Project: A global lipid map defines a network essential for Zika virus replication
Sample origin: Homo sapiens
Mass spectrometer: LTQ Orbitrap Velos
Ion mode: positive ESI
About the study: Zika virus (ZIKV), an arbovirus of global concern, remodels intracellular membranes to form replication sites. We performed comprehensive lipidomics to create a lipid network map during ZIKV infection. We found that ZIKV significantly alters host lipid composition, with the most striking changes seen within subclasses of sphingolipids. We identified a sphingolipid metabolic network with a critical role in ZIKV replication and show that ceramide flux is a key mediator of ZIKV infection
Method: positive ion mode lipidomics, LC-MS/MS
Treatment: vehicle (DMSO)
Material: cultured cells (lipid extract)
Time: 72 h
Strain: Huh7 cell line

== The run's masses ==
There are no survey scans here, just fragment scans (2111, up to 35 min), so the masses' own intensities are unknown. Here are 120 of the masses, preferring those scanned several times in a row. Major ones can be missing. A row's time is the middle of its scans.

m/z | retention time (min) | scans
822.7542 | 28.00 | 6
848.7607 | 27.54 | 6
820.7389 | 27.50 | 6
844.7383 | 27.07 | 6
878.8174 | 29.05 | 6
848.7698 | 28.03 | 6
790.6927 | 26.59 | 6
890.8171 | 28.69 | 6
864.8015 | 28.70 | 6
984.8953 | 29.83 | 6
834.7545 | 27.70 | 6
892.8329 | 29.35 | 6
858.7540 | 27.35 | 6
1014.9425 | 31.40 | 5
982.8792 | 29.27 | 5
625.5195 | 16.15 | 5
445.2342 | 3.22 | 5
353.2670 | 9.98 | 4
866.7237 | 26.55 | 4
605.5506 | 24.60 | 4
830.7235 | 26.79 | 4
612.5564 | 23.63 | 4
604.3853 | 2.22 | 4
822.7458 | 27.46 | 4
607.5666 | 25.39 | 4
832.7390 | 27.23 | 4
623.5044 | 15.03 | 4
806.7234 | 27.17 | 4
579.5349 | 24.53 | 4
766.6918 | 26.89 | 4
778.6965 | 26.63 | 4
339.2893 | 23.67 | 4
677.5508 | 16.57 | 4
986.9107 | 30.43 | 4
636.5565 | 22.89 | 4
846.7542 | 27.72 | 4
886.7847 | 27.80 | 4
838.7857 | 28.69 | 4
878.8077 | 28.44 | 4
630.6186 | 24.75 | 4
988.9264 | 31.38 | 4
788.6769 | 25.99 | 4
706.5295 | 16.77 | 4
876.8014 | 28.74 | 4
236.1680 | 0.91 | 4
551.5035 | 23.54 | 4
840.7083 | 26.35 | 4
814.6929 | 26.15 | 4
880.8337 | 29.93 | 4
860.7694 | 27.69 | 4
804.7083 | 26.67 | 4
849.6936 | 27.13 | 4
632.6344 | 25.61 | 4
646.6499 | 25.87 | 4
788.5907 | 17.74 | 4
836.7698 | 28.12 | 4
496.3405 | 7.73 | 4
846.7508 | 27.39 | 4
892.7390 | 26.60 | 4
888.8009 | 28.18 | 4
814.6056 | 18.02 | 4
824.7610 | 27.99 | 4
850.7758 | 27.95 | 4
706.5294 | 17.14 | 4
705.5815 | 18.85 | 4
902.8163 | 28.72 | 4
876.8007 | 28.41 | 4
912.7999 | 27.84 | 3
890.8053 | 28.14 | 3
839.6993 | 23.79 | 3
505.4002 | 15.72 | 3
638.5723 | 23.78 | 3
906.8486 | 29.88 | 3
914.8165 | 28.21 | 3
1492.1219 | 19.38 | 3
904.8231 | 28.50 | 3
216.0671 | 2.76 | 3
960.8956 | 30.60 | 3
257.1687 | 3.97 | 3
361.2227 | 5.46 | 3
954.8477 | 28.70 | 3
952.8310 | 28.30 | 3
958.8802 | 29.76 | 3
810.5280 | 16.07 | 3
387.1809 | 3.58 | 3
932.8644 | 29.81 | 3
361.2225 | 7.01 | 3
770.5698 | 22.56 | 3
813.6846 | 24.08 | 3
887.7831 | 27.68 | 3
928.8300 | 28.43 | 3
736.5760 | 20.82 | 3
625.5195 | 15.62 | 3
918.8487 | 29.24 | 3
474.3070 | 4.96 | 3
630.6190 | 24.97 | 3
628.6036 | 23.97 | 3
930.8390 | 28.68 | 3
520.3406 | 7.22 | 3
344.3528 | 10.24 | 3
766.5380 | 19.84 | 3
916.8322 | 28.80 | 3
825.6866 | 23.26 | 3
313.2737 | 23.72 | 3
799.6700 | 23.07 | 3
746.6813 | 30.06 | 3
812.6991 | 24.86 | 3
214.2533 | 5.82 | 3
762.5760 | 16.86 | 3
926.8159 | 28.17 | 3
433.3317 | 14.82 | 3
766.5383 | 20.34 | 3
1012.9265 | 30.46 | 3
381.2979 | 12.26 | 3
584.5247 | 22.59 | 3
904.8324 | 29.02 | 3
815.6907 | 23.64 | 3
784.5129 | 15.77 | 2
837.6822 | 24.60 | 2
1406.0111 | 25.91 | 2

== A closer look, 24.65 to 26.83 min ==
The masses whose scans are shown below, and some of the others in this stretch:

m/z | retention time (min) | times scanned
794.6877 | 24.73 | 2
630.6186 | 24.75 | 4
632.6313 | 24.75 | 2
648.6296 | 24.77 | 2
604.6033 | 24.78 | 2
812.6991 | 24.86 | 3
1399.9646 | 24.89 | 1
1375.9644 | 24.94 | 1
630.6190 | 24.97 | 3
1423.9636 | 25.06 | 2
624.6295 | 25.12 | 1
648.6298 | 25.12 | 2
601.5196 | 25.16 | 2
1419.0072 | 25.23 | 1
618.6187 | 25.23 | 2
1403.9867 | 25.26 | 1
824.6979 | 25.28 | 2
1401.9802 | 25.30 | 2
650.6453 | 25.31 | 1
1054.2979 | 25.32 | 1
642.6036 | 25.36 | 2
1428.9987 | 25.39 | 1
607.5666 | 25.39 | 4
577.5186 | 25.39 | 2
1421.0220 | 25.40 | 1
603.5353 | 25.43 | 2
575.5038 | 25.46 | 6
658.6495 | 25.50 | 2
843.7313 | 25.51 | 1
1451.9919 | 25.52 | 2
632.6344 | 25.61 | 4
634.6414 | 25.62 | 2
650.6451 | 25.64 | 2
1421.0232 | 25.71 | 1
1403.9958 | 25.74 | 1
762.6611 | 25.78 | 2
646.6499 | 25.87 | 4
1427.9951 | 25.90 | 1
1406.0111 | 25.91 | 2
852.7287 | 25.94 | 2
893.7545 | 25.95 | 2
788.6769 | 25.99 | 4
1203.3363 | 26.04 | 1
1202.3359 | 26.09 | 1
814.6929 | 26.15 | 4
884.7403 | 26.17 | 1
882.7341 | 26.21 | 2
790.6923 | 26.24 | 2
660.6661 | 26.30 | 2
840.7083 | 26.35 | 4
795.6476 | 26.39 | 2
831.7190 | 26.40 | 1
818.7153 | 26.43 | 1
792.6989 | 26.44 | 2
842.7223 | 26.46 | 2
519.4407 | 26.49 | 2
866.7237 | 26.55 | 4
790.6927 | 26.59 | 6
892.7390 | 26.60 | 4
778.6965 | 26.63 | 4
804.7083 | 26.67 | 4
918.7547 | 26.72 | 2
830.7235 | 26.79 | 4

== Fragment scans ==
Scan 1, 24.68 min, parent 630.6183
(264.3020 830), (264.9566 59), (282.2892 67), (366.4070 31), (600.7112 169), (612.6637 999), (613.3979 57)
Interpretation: The ion is C42H80NO2+. A better scan would help confirm this. Some main peaks are unassigned, so the spectrum may be mixed.

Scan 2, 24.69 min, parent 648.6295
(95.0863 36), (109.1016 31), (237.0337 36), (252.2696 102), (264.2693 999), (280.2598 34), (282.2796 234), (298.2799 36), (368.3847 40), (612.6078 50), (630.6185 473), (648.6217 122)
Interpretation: ceramide; Cer 18:1;O2/24:1; C42H81NO3; [M+H]+.
Assigned peaks:
630.6185 = C42H80NO2+ (H2O lost)
612.6078 = C42H78NO+ (2 H2O lost)
282.2796 = C18H36NO+
264.2693 = C18H34N+
252.2696 = C17H34N+

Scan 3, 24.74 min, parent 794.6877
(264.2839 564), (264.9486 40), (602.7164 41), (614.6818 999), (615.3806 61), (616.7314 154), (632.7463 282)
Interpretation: The ion is C48H92NO7+. A better scan would help confirm this. Some main peaks are unassigned, so the spectrum may be mixed.

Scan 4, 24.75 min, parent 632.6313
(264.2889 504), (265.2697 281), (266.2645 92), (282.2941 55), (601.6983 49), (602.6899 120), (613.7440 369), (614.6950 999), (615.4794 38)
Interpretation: The ion is C42H82NO2+. A better scan would help confirm this. Some main peaks are unassigned, so the spectrum may be mixed.

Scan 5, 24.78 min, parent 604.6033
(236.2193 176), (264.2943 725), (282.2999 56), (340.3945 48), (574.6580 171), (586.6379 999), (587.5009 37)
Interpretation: The ion is C40H78NO2+. A better scan would help confirm this. Some main peaks are unassigned, so the spectrum may be mixed.

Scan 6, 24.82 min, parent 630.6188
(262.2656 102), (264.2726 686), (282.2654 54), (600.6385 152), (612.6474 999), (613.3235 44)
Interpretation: Appears at about the same time as scan 2, and together they fit one molecule, C42H81NO3, as [M+H]+ there and [M+H-H2O]+ here. The ion is then C42H80NO2+.

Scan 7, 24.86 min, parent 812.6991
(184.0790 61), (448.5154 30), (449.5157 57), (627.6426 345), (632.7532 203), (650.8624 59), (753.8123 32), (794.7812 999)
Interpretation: The ion is C48H94NO8+. A better scan would help confirm this. Some main peaks are unassigned, so the spectrum may be mixed.

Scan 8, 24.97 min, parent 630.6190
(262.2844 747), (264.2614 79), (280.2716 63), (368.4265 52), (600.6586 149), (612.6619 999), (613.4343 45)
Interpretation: The ion is C42H80NO2+. A better scan would help confirm this. Some main peaks are unassigned, so the spectrum may be mixed.

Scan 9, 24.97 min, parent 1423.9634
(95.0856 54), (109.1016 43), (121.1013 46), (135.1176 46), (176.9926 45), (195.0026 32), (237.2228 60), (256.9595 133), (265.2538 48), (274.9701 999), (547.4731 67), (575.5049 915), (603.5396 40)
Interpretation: Tentatively the lipid CL 68:4 (C77H142O17P2, [M+Na]+). Estimated probability 0.52.
Assigned peaks:
274.9701 = C3H10NaO9P2+
265.2538 = C18H33O+
256.9595 = C3H8NaO8P2+
237.2228 = C16H29O+
176.9926 = C3H7NaO5P+
135.1176 = C10H15+
121.1013 = C9H13+
109.1016 = C8H13+
95.0856 = C7H11+

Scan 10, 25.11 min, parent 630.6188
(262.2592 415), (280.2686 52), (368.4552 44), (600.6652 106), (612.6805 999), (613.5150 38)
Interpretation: Best ion formula, uncertain: C42H80NO2+. Some main peaks are unassigned, so the spectrum may be mixed.

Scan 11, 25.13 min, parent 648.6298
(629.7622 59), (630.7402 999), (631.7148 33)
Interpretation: The ion is C42H82NO3+. A better scan would help confirm this. Some main peaks are unassigned, so the spectrum may be mixed.

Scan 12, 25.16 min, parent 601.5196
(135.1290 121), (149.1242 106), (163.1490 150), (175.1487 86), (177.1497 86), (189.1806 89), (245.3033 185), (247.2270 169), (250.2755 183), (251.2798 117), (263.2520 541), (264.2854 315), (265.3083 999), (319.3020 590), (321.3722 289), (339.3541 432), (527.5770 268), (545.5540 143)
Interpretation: Best ion formula, uncertain: C39H69O4+. Some main peaks are unassigned, so the spectrum may be mixed.

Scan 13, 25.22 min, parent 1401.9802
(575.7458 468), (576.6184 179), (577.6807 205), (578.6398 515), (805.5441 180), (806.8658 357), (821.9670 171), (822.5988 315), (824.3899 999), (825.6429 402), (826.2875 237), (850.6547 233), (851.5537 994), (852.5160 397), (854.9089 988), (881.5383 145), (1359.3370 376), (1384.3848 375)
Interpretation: Best ion formula, uncertain: C77H143O17P2+. This ion alone may not settle the call. Some main peaks are unassigned, so the spectrum may be mixed.

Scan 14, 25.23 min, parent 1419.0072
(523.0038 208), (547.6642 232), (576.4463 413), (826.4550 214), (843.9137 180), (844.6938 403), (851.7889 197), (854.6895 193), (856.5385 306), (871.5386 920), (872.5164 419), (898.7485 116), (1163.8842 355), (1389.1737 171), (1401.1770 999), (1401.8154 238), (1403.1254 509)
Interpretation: Best ion formula, uncertain: C77H146NO17P2+. Some main peaks are unassigned, so the spectrum may be mixed.

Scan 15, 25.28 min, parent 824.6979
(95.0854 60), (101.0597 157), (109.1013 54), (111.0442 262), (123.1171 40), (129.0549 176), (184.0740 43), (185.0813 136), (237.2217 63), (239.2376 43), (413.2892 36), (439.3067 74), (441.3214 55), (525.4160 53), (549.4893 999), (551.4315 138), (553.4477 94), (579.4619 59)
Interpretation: Best ion formula, uncertain: C49H94NO8+.
Assigned peaks:
579.4619 = C35H63O6+
553.4477 = C33H61O6+
551.4315 = C33H59O6+
549.4893 = C35H65O4+
525.4160 = C31H57O6+
441.3214 = C25H45O6+
439.3067 = C25H43O6+
239.2376 = C16H31O+
237.2217 = C16H29O+
185.0813 = C9H13O4+
129.0549 = C6H9O3+
123.1171 = C9H15+
111.0442 = C6H7O2+
109.1013 = C8H13+
101.0597 = C5H9O2+
95.0854 = C7H11+

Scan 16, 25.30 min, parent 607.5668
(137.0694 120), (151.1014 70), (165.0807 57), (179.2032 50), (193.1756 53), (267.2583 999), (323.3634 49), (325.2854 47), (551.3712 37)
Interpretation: The ion is C39H75O4+. A better scan would help confirm this.

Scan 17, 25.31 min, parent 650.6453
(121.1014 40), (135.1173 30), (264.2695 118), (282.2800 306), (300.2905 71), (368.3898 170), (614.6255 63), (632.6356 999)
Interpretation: Tentatively the lipid Cer 42:1;O2 (C42H83NO3, [M+H]+). Estimated probability 0.57.
Assigned peaks:
632.6356 = C42H82NO2+ (H2O lost)
614.6255 = C42H80NO+ (2 H2O lost)
368.3898 = C24H50NO+
300.2905 = C18H38NO2+
282.2800 = C18H36NO+
264.2695 = C18H34N+

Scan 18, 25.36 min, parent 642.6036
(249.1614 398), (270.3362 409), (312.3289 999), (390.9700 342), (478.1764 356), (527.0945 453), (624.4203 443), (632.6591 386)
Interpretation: Best ion formula, uncertain: C39H80NO5+.

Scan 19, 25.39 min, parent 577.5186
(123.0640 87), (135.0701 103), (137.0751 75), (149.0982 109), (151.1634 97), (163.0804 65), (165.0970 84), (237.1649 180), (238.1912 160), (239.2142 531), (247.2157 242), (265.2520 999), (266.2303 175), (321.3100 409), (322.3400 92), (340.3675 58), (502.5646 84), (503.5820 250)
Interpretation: Best ion formula, uncertain: C37H69O4+.

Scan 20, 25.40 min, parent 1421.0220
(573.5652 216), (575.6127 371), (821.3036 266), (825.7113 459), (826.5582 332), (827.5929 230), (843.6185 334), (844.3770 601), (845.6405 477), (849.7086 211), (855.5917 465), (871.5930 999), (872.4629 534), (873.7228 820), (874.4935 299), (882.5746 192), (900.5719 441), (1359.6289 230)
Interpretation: Best ion formula, uncertain: C77H148NO17P2+. This ion alone may not settle the call. Some main peaks are unassigned, so the spectrum may be mixed.

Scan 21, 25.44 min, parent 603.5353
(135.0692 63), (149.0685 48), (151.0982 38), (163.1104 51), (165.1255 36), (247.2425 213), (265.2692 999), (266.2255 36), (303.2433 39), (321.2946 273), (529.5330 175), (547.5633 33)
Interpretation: Best ion formula, uncertain: C39H71O4+. Some main peaks are unassigned, so the spectrum may be mixed.

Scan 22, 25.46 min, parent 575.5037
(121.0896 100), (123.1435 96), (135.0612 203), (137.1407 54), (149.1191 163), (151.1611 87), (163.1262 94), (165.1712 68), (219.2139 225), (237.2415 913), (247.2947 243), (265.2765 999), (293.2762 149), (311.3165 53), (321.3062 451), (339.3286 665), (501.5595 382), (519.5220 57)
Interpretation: Best ion formula, uncertain: C37H67O4+. A better scan would help confirm this. Some main peaks are unassigned, so the spectrum may be mixed.

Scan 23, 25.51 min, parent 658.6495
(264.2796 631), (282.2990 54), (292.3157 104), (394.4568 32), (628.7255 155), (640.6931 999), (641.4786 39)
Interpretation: The ion is C44H84NO2+. A better scan would help confirm this. Some main peaks are unassigned, so the spectrum may be mixed.

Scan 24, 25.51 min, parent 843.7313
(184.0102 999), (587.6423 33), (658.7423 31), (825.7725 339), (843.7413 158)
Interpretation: Best ion formula, uncertain: C49H100N2O6P+.

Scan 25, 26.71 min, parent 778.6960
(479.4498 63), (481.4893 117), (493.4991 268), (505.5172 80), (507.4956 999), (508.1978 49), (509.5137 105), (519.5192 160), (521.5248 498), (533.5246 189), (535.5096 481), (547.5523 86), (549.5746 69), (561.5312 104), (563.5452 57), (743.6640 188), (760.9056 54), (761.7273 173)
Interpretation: The ion is C48H92NO6+. A better scan would help confirm this.

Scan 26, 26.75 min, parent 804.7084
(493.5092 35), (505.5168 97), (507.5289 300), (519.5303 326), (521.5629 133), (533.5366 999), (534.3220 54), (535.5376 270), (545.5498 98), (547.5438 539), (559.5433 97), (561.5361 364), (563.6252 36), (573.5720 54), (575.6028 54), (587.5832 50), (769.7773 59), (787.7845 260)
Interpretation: Best ion formula, uncertain: C50H94NO6+.

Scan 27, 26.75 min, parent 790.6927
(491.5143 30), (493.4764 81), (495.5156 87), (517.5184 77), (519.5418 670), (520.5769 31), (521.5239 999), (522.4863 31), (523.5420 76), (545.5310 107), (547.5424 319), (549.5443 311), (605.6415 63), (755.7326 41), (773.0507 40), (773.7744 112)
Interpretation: The ion is C49H92NO6+. A better scan would help confirm this.

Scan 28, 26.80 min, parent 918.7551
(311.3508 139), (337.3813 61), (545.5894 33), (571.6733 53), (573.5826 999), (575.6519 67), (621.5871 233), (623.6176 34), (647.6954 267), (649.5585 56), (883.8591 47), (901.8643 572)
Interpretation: Best ion formula, uncertain: C59H100NO6+. Estimated probability 0.89. Class: Glycerolipids.
Assigned peaks:
649.5585 = C44H73O3+
621.5871 = C43H75NO+•
575.6519 = C41H83+

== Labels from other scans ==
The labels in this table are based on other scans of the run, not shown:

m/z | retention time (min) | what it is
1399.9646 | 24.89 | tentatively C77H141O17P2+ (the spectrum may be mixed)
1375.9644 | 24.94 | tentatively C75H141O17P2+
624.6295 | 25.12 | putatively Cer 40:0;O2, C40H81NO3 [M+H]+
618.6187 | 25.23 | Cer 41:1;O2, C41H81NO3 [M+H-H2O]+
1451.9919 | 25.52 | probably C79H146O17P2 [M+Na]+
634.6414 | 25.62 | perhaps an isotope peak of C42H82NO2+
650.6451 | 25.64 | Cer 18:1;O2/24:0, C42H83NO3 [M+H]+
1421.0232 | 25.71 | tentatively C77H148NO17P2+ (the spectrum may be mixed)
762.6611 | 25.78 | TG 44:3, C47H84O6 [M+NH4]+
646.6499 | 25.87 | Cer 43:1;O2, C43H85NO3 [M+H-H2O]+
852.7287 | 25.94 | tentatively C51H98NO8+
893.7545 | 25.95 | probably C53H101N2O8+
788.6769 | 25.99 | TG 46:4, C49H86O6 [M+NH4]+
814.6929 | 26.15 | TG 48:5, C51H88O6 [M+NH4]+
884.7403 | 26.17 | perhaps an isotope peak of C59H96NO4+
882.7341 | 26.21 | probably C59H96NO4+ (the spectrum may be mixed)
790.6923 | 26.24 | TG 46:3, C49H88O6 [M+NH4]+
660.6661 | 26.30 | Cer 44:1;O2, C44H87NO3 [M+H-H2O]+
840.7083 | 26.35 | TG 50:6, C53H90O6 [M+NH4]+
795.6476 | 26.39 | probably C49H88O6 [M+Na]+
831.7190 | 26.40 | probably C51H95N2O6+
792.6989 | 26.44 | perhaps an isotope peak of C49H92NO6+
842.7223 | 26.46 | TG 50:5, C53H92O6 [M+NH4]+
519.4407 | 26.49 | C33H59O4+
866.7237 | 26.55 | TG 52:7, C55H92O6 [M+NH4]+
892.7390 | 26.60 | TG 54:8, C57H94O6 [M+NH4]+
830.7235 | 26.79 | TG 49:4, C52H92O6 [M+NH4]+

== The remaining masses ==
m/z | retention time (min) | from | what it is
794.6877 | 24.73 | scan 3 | probably C48H92NO7+ (the spectrum may be mixed)
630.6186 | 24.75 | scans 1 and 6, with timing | probably [M+H-H2O]+ of the molecule that gives 648.6296 (Cer 18:1;O2/24:1)
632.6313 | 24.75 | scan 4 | probably C42H82NO2+ (the spectrum may be mixed)
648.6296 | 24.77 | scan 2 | Cer 18:1;O2/24:1, C42H81NO3 [M+H]+
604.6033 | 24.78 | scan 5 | probably C40H78NO2+ (the spectrum may be mixed)
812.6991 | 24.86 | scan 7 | probably C48H94NO8+ (the spectrum may be mixed)
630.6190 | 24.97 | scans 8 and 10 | probably C42H80NO2+ (the spectrum may be mixed)
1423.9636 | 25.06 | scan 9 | tentatively CL 68:4, C77H142O17P2 [M+Na]+
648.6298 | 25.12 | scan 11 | probably C42H82NO3+ (the spectrum may be mixed)
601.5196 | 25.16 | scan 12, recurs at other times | tentatively C39H69O4+ (the spectrum may be mixed) (perhaps background, or a peak's tail)
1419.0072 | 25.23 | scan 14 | tentatively C77H146NO17P2+ (the spectrum may be mixed)
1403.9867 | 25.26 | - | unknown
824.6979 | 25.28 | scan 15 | tentatively C49H94NO8+
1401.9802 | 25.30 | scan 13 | tentatively C77H143O17P2+ (the spectrum may be mixed)
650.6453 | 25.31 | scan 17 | tentatively Cer 42:1;O2, C42H83NO3 [M+H]+
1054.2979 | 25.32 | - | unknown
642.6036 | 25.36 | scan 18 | tentatively C39H80NO5+
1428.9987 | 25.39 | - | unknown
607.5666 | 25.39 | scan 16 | probably C39H75O4+
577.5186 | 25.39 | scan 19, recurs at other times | tentatively C37H69O4+ (perhaps background, or a peak's tail)
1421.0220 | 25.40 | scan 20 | tentatively C77H148NO17P2+ (the spectrum may be mixed)
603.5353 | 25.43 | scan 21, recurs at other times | tentatively C39H71O4+ (the spectrum may be mixed) (perhaps background, or a peak's tail)
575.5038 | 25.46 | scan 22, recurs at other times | tentatively C37H67O4+ (the spectrum may be mixed) (perhaps background, or a peak's tail)
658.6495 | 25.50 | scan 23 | probably C44H84NO2+ (the spectrum may be mixed)
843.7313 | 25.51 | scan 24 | tentatively C49H100N2O6P+
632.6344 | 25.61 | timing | probably [M+H-H2O]+ of the molecule that gives 650.6451 (Cer 18:1;O2/24:0)
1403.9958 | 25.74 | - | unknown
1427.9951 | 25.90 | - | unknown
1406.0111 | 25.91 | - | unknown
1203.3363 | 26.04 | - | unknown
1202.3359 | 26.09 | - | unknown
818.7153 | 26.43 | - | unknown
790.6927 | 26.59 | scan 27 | probably C49H92NO6+
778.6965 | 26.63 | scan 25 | probably C48H92NO6+
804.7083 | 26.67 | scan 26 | tentatively C50H94NO6+
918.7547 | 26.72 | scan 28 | tentatively C59H100NO6+

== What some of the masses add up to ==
- At 24.77 min, 2 masses probably come from one molecule, Cer 18:1;O2/24:1 (C42H81NO3): 648.6296 [M+H]+ and 630.6186 [M+H-H2O]+.
- At 25.64 min, 2 masses probably come from one molecule, Cer 18:1;O2/24:0 (C42H83NO3): 650.6451 [M+H]+ and 632.6344 [M+H-H2O]+.